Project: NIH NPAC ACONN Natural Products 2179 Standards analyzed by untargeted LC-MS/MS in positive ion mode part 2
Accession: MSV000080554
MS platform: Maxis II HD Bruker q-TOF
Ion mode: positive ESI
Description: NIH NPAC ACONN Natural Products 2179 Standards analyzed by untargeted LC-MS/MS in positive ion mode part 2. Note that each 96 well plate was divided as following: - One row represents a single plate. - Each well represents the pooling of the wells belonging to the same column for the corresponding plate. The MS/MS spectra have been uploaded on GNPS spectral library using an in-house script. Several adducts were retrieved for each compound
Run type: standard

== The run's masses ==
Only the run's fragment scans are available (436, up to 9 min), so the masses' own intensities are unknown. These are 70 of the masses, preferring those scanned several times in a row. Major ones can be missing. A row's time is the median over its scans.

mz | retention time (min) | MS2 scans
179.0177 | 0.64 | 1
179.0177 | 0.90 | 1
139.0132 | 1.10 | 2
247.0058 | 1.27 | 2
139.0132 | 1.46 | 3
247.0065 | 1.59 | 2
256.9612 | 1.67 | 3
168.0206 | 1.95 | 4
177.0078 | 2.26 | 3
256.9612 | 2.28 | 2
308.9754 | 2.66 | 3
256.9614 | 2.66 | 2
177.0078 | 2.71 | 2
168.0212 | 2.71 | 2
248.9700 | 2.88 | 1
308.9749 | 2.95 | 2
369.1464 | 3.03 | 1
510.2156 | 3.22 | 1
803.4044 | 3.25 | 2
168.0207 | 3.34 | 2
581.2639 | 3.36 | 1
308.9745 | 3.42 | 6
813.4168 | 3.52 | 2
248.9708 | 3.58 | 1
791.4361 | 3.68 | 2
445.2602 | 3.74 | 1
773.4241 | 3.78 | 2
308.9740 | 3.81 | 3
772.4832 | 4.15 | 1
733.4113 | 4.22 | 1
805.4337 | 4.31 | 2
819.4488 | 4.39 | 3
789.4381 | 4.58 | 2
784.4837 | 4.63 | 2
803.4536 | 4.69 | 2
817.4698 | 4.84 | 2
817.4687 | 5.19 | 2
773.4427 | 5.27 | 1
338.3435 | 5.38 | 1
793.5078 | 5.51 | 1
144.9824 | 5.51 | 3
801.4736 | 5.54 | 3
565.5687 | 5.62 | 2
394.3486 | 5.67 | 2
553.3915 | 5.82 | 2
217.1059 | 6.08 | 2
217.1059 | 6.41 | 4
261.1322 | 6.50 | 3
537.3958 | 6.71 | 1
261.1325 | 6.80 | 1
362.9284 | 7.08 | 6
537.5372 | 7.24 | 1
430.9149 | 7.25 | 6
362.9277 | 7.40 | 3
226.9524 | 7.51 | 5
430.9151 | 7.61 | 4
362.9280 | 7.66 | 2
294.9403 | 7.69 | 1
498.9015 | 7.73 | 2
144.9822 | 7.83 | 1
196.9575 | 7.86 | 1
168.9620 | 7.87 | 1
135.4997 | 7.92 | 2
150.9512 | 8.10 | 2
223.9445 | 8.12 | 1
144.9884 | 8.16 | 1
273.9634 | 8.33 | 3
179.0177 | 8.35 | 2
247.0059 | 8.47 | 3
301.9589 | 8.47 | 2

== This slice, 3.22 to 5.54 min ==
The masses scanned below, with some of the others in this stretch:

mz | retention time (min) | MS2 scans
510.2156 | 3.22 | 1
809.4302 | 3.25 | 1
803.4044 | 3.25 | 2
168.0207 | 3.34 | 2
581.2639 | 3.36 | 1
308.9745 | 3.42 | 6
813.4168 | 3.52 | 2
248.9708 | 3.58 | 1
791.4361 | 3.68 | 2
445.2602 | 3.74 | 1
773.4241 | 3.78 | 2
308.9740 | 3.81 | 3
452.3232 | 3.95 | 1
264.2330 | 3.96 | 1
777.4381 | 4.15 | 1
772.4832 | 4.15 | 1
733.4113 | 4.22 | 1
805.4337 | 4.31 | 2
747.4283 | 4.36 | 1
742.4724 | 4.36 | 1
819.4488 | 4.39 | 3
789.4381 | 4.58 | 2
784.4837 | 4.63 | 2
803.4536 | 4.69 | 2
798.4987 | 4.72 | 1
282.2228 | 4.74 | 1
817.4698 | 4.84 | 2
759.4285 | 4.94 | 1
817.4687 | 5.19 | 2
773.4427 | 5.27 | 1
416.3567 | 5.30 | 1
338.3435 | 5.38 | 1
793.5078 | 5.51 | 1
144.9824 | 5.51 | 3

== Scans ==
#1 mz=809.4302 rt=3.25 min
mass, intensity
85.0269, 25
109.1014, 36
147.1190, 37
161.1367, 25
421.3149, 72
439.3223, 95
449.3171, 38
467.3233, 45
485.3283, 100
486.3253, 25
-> Ion formula C42H65O15+; adduct and structure open.

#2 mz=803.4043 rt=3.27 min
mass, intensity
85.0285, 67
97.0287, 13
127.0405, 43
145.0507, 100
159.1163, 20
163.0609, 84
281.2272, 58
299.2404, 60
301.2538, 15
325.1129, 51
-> Likely formula C39H62O17 ([M+H]+, ion C39H63O17+). Likely class: Steroids and steroid derivatives.

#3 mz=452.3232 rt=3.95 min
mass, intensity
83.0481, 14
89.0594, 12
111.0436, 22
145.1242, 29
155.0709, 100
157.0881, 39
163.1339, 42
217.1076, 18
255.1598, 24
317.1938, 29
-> Ion formula C22H46NO8+; adduct and structure open.

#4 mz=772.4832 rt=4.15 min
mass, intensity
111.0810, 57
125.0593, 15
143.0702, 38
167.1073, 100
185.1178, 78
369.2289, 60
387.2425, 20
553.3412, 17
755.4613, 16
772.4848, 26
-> Likely formula C40H66O13 ([M+NH4]+, ion C40H70NO13+). Likely class: Carboxylic acids and derivatives.
Possible structures for C40H66O13 [M+NH4]+ (probability): CC(O)CC1CCC(C(C)C(=O)OC(C)CC2CCC(C(C)C(=O)OC(C)CC3CCC(C(C)C(=O)OC(C)CC4CCC(C(C)C(=O)O)O4)O3)O2)O1 (in silico) (0.19); not listed (0.81)

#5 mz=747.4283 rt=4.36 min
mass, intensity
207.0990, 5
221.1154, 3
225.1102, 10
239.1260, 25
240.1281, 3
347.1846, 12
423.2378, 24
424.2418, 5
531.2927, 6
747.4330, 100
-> Likely formula C39H64O12 ([M+Na]+, ion C39H64NaO12+). Likely class: Carboxylic acids and derivatives.

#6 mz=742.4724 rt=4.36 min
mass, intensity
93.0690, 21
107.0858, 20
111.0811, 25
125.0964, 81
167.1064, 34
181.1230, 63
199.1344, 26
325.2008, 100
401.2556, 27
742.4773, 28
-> Appears at about the same time as scan 5, and the two masses fit one molecule, C39H64O12, as [M+Na]+ there and [M+NH4]+ here. So this ion is probably C39H68NO12+.

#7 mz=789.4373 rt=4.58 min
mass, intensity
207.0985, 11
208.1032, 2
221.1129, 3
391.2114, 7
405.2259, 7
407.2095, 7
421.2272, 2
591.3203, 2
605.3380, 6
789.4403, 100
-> Likely formula C41H66O13 ([M+Na]+, ion C41H66NaO13+). Likely class: Macrolides and analogues.

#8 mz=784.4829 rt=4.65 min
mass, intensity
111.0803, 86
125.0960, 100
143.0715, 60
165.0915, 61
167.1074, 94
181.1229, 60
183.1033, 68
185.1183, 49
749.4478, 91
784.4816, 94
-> Comes out with scan 7, and the two masses fit one molecule, C41H66O13, as [M+Na]+ there and [M+NH4]+ here. So this ion is probably C41H70NO13+.

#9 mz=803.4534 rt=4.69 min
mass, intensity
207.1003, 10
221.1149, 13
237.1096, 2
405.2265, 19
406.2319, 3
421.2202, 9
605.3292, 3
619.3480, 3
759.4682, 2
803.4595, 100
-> Likely formula C42H68O13 ([M+Na]+, ion C42H68NaO13+). Likely class: Macrolides and analogues.

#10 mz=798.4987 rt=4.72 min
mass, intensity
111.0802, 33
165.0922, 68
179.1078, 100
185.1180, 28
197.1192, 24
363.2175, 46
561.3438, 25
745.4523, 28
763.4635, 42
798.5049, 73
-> Elutes with scan 9, and together they fit one molecule, C42H68O13, as [M+Na]+ there and [M+NH4]+ here. The ion is then C42H72NO13+.

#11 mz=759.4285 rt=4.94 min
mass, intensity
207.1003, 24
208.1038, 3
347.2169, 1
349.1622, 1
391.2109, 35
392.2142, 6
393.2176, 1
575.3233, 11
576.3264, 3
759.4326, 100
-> Ion formula C40H64NaO12+; adduct and structure open. Likely class: Macrolides and analogues.

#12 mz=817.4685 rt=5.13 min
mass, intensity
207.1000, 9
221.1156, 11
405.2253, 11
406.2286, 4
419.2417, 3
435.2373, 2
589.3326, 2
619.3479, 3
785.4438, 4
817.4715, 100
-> Likely formula C43H70O13 ([M+Na]+, ion C43H70NaO13+).

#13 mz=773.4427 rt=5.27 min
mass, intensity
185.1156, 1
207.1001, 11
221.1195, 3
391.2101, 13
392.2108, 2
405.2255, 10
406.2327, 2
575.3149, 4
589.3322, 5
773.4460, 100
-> Monactin, CCC1CC2CCC(O2)C(C)C(=O)OC(C)CC2CCC(O2)C(C)C(=O)OC(C)CC2CCC(O2)C(C)C(=O)OC(C)CC2CCC(O2)C(C)C(=O)O1; C41H66O12, [M+Na]+. No standard was run. Likely class: Macrolides and analogues.
Possible structures for C41H66O12 [M+Na]+ (probability): Monactin, CCC1CC2CCC(O2)C(C)C(=O)OC(C)CC2CCC(O2)C(C)C(=O)OC(C)CC2CCC(O2)C(C)C(=O)OC(C)CC2CCC(O2)C(C)C(=O)O1 (0.94); not listed (0.06)

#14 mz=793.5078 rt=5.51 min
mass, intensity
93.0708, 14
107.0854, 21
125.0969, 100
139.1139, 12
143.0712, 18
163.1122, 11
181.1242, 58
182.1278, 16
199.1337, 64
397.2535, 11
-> Likely formula C44H72O12 ([M+H]+, ion C44H73O12+).

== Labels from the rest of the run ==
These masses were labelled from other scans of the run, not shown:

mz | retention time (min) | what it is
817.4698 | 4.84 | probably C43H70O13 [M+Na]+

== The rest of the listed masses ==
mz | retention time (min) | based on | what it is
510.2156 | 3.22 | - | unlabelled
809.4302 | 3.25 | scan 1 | C42H65O15+
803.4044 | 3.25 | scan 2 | probably C39H62O17 [M+H]+
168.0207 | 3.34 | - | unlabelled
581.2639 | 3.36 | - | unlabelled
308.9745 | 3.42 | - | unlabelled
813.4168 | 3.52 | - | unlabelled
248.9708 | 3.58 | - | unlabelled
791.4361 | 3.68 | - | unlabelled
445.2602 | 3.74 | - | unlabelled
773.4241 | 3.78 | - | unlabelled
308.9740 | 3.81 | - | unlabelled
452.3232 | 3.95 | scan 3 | C22H46NO8+
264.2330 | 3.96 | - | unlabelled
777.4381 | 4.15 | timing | probably [M+Na]+ of the molecule that gives 772.4832 (C40H66O13)
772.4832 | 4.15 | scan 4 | probably C40H66O13 [M+NH4]+
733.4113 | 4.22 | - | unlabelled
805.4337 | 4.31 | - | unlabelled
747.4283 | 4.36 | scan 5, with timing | probably [M+Na]+ of the molecule that gives 742.4724 (C39H64O12)
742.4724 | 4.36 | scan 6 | probably C39H64O12 [M+NH4]+
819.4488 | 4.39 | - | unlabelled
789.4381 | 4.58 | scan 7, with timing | probably [M+Na]+ of the molecule that gives 784.4837 (C41H66O13)
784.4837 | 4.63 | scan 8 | probably C41H66O13 [M+NH4]+
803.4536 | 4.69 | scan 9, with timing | probably [M+Na]+ of the molecule that gives 798.4987 (C42H68O13)
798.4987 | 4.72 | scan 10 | probably C42H68O13 [M+NH4]+
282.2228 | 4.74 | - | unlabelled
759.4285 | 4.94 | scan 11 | C40H64NaO12+
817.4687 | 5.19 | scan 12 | probably C43H70O13 [M+Na]+
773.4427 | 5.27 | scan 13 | Monactin, C41H66O12 [M+Na]+
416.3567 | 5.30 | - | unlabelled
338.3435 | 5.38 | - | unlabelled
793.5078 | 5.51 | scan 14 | probably C44H72O12 [M+H]+
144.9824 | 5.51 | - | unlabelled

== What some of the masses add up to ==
- At 4.15 min, 2 masses probably come from one molecule, C40H66O13: 772.4832 [M+NH4]+ and 777.4381 [M+Na]+.
- At 4.36 min, 2 masses probably come from one molecule, C39H64O12: 742.4724 [M+NH4]+ and 747.4283 [M+Na]+.
- At 4.63 min, 2 masses probably come from one molecule, C41H66O13: 784.4837 [M+NH4]+ and 789.4381 [M+Na]+.
- At 4.72 min, 2 masses probably come from one molecule, C42H68O13: 798.4987 [M+NH4]+ and 803.4536 [M+Na]+.